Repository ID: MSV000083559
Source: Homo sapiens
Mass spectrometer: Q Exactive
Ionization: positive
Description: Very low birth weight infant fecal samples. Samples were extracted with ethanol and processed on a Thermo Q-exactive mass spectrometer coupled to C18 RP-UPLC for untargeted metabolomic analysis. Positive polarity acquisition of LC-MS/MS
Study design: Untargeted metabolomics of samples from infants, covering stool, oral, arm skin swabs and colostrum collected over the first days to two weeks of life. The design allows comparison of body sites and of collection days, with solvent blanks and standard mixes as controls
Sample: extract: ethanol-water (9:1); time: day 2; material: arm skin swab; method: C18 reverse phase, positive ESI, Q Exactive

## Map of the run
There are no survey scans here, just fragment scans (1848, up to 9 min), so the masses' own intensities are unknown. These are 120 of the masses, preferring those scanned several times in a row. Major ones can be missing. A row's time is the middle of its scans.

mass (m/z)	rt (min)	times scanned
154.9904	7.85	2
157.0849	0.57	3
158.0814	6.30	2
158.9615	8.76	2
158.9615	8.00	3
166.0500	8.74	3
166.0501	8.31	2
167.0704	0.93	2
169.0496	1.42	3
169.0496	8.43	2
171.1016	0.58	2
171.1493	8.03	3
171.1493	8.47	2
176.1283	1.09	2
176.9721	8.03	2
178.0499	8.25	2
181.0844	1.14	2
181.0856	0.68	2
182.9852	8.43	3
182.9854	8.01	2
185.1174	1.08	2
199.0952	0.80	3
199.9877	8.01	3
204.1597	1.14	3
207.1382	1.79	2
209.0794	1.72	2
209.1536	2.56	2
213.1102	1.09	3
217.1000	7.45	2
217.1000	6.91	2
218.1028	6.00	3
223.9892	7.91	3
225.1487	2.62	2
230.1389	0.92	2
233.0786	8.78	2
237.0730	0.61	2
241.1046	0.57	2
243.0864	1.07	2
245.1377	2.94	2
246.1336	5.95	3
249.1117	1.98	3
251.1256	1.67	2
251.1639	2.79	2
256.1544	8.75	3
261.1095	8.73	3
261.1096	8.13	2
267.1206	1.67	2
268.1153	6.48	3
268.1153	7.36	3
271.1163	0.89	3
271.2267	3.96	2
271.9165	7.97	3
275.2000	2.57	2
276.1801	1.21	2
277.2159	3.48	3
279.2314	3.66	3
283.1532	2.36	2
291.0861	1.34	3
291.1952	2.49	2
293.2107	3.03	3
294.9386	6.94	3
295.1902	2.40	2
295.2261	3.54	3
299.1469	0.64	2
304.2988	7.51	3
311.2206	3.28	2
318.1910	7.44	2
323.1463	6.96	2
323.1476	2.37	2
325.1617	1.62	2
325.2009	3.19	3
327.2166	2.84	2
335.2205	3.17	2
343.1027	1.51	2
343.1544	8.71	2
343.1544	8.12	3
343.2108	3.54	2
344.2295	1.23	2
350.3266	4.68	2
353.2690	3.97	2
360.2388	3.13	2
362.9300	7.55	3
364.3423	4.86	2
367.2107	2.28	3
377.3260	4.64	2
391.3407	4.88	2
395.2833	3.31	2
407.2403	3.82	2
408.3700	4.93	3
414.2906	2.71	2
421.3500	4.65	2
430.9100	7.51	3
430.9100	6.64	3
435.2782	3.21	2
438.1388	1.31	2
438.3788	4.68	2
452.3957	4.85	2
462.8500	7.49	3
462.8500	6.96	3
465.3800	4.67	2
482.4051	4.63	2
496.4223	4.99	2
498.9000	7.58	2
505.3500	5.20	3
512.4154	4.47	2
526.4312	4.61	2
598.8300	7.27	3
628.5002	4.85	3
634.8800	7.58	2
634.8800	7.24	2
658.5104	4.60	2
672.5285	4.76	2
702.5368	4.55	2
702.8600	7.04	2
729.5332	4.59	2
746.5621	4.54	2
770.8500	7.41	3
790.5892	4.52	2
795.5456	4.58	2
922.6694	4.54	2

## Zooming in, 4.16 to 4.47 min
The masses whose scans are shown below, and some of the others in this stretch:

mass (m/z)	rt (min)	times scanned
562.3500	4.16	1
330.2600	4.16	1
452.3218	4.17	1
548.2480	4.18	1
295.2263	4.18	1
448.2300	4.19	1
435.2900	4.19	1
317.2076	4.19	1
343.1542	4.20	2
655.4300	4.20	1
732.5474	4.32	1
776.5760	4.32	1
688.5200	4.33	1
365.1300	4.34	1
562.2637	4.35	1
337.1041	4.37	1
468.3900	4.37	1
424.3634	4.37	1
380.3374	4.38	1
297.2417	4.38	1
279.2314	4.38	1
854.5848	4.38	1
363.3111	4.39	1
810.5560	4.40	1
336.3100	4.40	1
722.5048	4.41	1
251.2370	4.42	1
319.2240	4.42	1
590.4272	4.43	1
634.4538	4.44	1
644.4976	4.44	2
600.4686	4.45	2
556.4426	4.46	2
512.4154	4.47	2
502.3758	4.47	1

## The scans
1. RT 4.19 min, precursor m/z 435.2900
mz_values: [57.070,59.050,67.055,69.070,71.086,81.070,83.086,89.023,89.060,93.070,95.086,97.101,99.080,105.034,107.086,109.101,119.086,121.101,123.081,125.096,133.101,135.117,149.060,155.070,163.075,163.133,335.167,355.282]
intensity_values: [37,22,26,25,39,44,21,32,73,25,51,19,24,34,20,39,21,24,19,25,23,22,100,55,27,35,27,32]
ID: Ranked ion formulas (unconfirmed): C29H39O3+ 0.77. Assuming C29H39O3+: assigned product ions: 163.133 C8H19O3+, 163.075 C10H11O2+, 155.070 C8H11O3+, 149.060 C9H9O2+, 135.117 C10H15+, 133.101 C10H13+, 125.096 C8H13O+, 121.101 C9H13+, 119.086 C9H11+, 109.101 C8H13+, 107.086 C8H11+, 105.034 C7H5O+, 99.080 C6H11O+, 97.101 C7H13+, 95.086 C7H11+, 93.070 C7H9+, 89.023 C3H5O3+, 83.086 C6H11+, 81.070 C6H9+, 71.086 C5H11+, 69.070 C5H9+, 67.055 C5H7+, 59.050 C3H7O+, 57.070 C4H9+. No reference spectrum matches.

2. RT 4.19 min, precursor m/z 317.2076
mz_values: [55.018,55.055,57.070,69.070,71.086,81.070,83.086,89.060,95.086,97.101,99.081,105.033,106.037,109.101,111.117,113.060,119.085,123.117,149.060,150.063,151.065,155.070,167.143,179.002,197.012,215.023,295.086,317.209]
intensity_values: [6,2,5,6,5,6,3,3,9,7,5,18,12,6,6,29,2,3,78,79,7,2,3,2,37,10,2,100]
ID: Fragments with one fitting formula: 111.117 C8H15+, 109.101 C8H13+, 97.101 C7H13+, 95.086 C7H11+, 81.070 C6H9+, 71.086 C5H11+, 69.070 C5H9+, 57.070 C4H9+, 55.018 C3H3O+. Formula: undetermined. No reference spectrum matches.

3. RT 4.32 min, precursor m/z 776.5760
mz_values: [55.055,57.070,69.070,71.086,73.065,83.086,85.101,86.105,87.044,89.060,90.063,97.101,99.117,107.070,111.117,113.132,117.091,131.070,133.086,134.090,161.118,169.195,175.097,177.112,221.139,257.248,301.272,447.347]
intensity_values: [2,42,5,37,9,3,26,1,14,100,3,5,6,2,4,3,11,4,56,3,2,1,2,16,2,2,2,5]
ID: Likely formula C38H78O14 ([M+NH4]+, ion C38H82NO14+).
Peaks: 177.112 C8H17O4+; 133.086 C6H13O3+; 117.091 C6H13O2+; 111.117 C8H15+; 99.117 C7H15+; 97.101 C7H13+; 89.060 C4H9O2+; 87.044 C4H7O2+; 85.101 C6H13+; 73.065 C4H9O+; 71.086 C5H11+; 69.070 C5H9+; 57.070 C4H9+

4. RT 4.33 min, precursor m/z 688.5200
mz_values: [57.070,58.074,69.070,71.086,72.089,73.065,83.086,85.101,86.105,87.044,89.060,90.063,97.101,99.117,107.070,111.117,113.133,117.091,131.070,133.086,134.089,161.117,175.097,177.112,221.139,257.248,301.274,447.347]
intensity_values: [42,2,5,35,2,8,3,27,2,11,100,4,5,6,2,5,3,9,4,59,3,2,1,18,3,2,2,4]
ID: [M+NH4]+ of C34H70O12; a weak lead is CCCCCCCCCCCCOCCOCCOCCOCCOCCOCCOCCOCCOCCOCCOCCO or something close to it.
Peaks: 177.112 C8H17O4+; 133.086 C6H13O3+; 117.091 C6H13O2+; 111.117 C8H15+; 99.117 C7H15+; 97.101 C7H13+; 89.060 C4H9O2+; 87.044 C4H7O2+; 85.101 C6H13+; 73.065 C4H9O+; 71.086 C5H11+; 69.070 C5H9+; 57.070 C4H9+

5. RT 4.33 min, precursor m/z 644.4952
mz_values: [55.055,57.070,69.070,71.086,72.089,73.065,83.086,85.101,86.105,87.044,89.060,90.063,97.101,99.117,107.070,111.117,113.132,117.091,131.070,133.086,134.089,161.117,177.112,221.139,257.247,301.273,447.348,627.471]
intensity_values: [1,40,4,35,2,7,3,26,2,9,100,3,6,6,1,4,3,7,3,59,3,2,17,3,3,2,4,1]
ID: [M+NH4]+ of C32H66O11; a weak lead is CCCCCCCCCCCCOCCOCCOCCOCCOCCOCCOCCOCCOCCOCCO or something close to it.
Peaks: 177.112 C8H17O4+; 133.086 C6H13O3+; 117.091 C6H13O2+; 111.117 C8H15+; 99.117 C7H15+; 97.101 C7H13+; 89.060 C4H9O2+; 87.044 C4H7O2+; 85.101 C6H13+; 73.065 C4H9O+; 71.086 C5H11+; 69.070 C5H9+; 57.070 C4H9+

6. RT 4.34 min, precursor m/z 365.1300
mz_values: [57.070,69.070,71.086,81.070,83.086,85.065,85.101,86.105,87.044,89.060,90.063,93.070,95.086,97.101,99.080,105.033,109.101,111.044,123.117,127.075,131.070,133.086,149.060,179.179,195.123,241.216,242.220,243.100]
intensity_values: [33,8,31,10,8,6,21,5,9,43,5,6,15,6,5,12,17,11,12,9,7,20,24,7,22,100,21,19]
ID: Fragments with one fitting formula: 123.117 C9H15+, 109.101 C8H13+, 97.101 C7H13+, 95.086 C7H11+, 93.070 C7H9+, 89.060 C4H9O2+, 87.044 C4H7O2+, 85.101 C6H13+, 83.086 C6H11+, 81.070 C6H9+, 71.086 C5H11+, 69.070 C5H9+, 57.070 C4H9+. Formula: undetermined. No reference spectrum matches.

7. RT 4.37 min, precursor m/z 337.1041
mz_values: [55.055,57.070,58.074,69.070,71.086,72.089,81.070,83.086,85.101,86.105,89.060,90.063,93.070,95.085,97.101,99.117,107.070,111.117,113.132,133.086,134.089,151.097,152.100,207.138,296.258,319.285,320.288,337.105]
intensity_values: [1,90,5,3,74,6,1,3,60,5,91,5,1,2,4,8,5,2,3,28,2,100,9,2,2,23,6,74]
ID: Best ion formula, uncertain: C18H18NaO5+. A better scan would help confirm this.
Peaks: 337.105 C18H18NaO5+ precursor; 107.070 C4H11O3+; 85.101 C6H13+; 71.086 C5H11+; 57.070 C4H9+

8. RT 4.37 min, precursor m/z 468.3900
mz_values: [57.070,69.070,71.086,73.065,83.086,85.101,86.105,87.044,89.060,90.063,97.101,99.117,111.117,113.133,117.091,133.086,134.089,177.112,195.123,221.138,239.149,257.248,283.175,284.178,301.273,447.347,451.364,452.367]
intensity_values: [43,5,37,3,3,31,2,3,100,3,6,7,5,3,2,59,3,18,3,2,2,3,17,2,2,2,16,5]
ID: [M+NH4]+ of C24H50O7; a weak lead is Hexaethylene glycol monododecyl ether, CCCCCCCCCCCCOCCOCCOCCOCCOCCOCCO or something close to it.
Peaks: 451.364 C24H51O7+ (NH3 lost); 283.175 C12H27O7+; 111.117 C8H15+; 99.117 C7H15+; 97.101 C7H13+; 85.101 C6H13+; 71.086 C5H11+; 69.070 C5H9+; 57.070 C4H9+

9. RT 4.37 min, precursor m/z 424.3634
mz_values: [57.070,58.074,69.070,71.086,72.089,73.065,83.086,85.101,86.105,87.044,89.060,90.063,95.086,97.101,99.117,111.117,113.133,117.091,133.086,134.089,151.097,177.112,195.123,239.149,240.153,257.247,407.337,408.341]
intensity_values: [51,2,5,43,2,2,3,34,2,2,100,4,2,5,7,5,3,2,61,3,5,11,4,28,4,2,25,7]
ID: [M+NH4]+ of C22H46O6; a weak lead is Laureth-5, CCCCCCCCCCCCOCCOCCOCCOCCOCCO or something close to it.
Peaks: 407.337 C22H47O6+ (NH3 lost); 239.149 C10H23O6+; 151.097 C6H15O4+; 111.117 C8H15+; 99.117 C7H15+; 97.101 C7H13+; 85.101 C6H13+; 71.086 C5H11+; 69.070 C5H9+; 57.070 C4H9+

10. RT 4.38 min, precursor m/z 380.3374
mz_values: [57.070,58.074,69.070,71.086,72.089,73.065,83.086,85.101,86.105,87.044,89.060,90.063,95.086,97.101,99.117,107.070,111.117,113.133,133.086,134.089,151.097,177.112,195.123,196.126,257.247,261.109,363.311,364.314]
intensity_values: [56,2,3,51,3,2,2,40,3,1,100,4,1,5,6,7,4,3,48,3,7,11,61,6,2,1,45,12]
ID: Likely 3,6,9,12-Tetraoxatetracosan-1-ol, CCCCCCCCCCCCOCCOCCOCCOCCO or a close isomer (C20H42O5, [M+NH4]+). Class: Organooxygen compounds.
Peaks: 363.311 C20H43O5+ (NH3 lost); 195.123 C8H19O5+; 151.097 C6H15O4+; 107.070 C4H11O3+; 99.117 C7H15+; 97.101 C7H13+; 85.101 C6H13+; 71.086 C5H11+; 57.070 C4H9+

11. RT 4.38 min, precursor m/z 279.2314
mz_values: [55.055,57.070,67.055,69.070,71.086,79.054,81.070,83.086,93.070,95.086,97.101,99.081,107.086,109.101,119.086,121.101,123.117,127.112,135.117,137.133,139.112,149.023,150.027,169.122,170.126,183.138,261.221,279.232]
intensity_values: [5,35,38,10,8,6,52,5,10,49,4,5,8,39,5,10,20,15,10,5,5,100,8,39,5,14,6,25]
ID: The ion is C18H31O2+.
Peaks: 279.232 C18H31O2+ precursor; 261.221 C18H29O+ (H2O lost); 183.138 C11H19O2+ (C7H12 lost); 169.122 C10H17O2+; 139.112 C9H15O+; 137.133 C10H17+; 135.117 C10H15+; 127.112 C8H15O+; 123.117 C9H15+; 121.101 C9H13+; 119.086 C9H11+; 109.101 C8H13+; 107.086 C8H11+; 99.081 C6H11O+; 97.101 C7H13+; 95.086 C7H11+; 93.070 C7H9+; 83.086 C6H11+; 81.070 C6H9+; 79.054 C6H7+; 71.086 C5H11+; 69.070 C5H9+; 67.055 C5H7+; 57.070 C4H9+; 55.055 C4H7+

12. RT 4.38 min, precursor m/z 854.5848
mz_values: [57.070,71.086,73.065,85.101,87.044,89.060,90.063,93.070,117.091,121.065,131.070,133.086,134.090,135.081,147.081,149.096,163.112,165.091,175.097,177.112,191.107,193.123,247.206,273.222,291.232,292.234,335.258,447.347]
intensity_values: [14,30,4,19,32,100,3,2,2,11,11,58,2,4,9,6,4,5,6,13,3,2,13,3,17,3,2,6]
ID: [M+NH4]+ of C43H80O15; a weak lead is CCCCCCCCCc1ccc(OCCOCCOCCOCCOCCOCCOCCOCCOCCOCCOCCOCCOCCOCCO)cc1 or something close to it. Class: Phenol ethers.
Ranked candidates for C43H80O15 [M+NH4]+: 0.33 CCCCCCCCCc1ccc(OCCOCCOCCOCCOCCOCCOCCOCCOCCOCCOCCOCCOCCOCCO)cc1; 0.06 CCC(C)CCC(CC)c1ccc(OCCOCCOCCOCCOCCOCCOCCOCCOCCOCCOCCOCCOCCOCCO)cc1; 0.04 CCCCCCC(C)(C)c1ccc(OCCOCCOCCOCCOCCOCCOCCOCCOCCOCCOCCOCCOCCOCCO)cc1; 0.57 other
Peaks: 447.347 C28H47O4+; 291.232 C19H31O2+; 247.206 C17H27O+; 177.112 C8H17O4+; 175.097 C8H15O4+; 165.091 C10H13O2+; 163.112 C11H15O+; 149.096 C10H13O+; 147.081 C10H11O+; 135.081 C9H11O+; 133.086 C6H13O3+; 131.070 C6H11O3+; 121.065 C8H9O+; 89.060 C4H9O2+; 87.044 C4H7O2+; 85.101 C6H13+; 71.086 C5H11+; 57.070 C4H9+

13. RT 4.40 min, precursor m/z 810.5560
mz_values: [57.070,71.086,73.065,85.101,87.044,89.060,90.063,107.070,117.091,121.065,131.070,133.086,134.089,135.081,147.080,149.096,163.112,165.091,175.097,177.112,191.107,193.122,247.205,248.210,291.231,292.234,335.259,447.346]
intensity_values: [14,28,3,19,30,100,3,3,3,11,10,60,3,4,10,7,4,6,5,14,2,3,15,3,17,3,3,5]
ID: [M+NH4]+ of C41H76O14; a weak lead is CCCCCCCCCc1ccc(OCCOCCOCCOCCOCCOCCOCCOCCOCCOCCOCCOCCOCCO)cc1 or something close to it.
Ranked candidates for C41H76O14 [M+NH4]+: 0.23 CCCCCCCCCc1ccc(OCCOCCOCCOCCOCCOCCOCCOCCOCCOCCOCCOCCOCCO)cc1; 0.05 CCCCCCC(C)(C)c1ccc(OCCOCCOCCOCCOCCOCCOCCOCCOCCOCCOCCOCCOCCO)cc1; 0.05 CCC(C)CCC(CC)c1ccc(OCCOCCOCCOCCOCCOCCOCCOCCOCCOCCOCCOCCOCCO)cc1; 0.03 CCCCCC(C)(CC)c1ccc(OCCOCCOCCOCCOCCOCCOCCOCCOCCOCCOCCOCCOCCO)cc1; 0.64 other
Peaks: 291.231 C19H31O2+; 247.205 C17H27O+; 177.112 C8H17O4+; 175.097 C8H15O4+; 165.091 C10H13O2+; 149.096 C10H13O+; 147.080 C10H11O+; 133.086 C6H13O3+; 131.070 C6H11O3+; 121.065 C8H9O+; 89.060 C4H9O2+; 87.044 C4H7O2+; 85.101 C6H13+; 71.086 C5H11+; 57.070 C4H9+

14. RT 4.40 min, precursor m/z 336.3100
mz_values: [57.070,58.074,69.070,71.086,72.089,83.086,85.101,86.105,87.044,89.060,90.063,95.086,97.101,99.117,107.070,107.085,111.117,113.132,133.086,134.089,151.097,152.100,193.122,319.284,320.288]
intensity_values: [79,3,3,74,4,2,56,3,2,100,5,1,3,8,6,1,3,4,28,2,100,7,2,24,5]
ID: Likely Triethylene Glycol Monododecyl Ether, CCCCCCCCCCCCOCCOCCOCCO or a close isomer (C18H38O4, [M+NH4]+).
Peaks: 319.284 C18H39O4+ (NH3 lost); 151.097 C6H15O4+; 107.070 C4H11O3+; 99.117 C7H15+; 85.101 C6H13+; 71.086 C5H11+; 57.070 C4H9+

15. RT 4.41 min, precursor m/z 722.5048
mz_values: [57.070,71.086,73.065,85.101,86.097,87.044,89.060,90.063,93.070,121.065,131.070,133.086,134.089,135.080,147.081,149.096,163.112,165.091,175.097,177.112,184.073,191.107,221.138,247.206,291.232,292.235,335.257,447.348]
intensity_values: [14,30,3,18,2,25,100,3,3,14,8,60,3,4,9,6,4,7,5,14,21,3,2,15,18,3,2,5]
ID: [M+NH4]+ of C37H68O12; a weak lead is CCCCCCCCCc1ccc(OCCOCCOCCOCCOCCOCCOCCOCCOCCOCCOCCO)cc1 or something close to it.
Ranked candidates for C37H68O12 [M+NH4]+: 0.37 CCCCCCCCCc1ccc(OCCOCCOCCOCCOCCOCCOCCOCCOCCOCCOCCO)cc1; 0.11 CCCCCCC(C)(C)c1ccc(OCCOCCOCCOCCOCCOCCOCCOCCOCCOCCOCCO)cc1; 0.06 CCC(C)CCC(CC)c1ccc(OCCOCCOCCOCCOCCOCCOCCOCCOCCOCCOCCO)cc1; 0.46 other
Peaks: 291.232 C19H31O2+; 247.206 C17H27O+; 177.112 C8H17O4+; 175.097 C8H15O4+; 165.091 C10H13O2+; 149.096 C10H13O+; 147.081 C10H11O+; 133.086 C6H13O3+; 131.070 C6H11O3+; 121.065 C8H9O+; 89.060 C4H9O2+; 87.044 C4H7O2+; 85.101 C6H13+; 71.086 C5H11+; 57.070 C4H9+

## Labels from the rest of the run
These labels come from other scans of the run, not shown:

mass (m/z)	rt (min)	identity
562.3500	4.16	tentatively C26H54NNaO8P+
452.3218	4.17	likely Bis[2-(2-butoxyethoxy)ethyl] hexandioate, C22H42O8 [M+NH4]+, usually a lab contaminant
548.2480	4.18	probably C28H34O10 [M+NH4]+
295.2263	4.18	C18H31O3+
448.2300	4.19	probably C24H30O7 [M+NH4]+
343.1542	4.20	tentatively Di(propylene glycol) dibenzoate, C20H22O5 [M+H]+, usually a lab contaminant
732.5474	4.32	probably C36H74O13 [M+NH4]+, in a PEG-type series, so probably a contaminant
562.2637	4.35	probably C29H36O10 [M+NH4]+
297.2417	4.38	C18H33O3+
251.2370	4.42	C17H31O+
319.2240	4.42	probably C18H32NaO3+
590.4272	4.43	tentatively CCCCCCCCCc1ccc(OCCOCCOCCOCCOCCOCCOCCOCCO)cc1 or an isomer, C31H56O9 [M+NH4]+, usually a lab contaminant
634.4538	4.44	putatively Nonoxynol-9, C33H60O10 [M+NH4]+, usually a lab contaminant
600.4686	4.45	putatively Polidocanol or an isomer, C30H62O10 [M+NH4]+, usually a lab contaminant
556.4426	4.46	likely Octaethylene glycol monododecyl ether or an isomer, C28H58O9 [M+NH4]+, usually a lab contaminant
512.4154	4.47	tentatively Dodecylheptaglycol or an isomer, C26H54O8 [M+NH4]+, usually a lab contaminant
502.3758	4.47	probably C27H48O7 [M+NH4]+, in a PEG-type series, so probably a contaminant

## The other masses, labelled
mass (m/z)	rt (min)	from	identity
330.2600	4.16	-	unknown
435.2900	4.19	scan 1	unknown
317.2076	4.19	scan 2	unknown
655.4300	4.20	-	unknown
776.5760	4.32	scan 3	probably C38H78O14 [M+NH4]+, in a PEG-type series, so probably a contaminant
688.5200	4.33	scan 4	tentatively CCCCCCCCCCCCOCCOCCOCCOCCOCCOCCOCCOCCOCCOCCOCCO or an isomer, C34H70O12 [M+NH4]+, usually a lab contaminant
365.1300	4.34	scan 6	unknown
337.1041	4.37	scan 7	tentatively C18H18NaO5+
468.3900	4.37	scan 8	tentatively Hexaethylene glycol monododecyl ether or an isomer, C24H50O7 [M+NH4]+, usually a lab contaminant
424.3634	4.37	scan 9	tentatively Laureth-5 or an isomer, C22H46O6 [M+NH4]+, usually a lab contaminant
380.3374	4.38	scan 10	likely 3,6,9,12-Tetraoxatetracosan-1-ol or an isomer, C20H42O5 [M+NH4]+, usually a lab contaminant
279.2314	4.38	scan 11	C18H31O2+
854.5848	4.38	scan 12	tentatively CCCCCCCCCc1ccc(OCCOCCOCCOCCOCCOCCOCCOCCOCCOCCOCCOCCOCCOCCO)cc1 or an isomer, C43H80O15 [M+NH4]+, usually a lab contaminant
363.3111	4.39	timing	probably [M+H]+ of the molecule that gives 380.3374 (likely 3,6,9,12-Tetraoxatetracosan-1-ol or an isomer), usually a lab contaminant
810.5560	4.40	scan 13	tentatively CCCCCCCCCc1ccc(OCCOCCOCCOCCOCCOCCOCCOCCOCCOCCOCCOCCOCCO)cc1 or an isomer, C41H76O14 [M+NH4]+, usually a lab contaminant
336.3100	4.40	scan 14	likely Triethylene Glycol Monododecyl Ether or an isomer, C18H38O4 [M+NH4]+, usually a lab contaminant
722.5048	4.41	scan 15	tentatively CCCCCCCCCc1ccc(OCCOCCOCCOCCOCCOCCOCCOCCOCCOCCOCCO)cc1 or an isomer, C37H68O12 [M+NH4]+, usually a lab contaminant
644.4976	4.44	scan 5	tentatively CCCCCCCCCCCCOCCOCCOCCOCCOCCOCCOCCOCCOCCOCCO or an isomer, C32H66O11 [M+NH4]+, usually a lab contaminant

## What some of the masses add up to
- At 4.38 min, 2 masses probably come from one molecule, likely 3,6,9,12-Tetraoxatetracosan-1-ol or an isomer (C20H42O5), usually a lab contaminant: 380.3374 [M+NH4]+ and 363.3111 [M+H]+.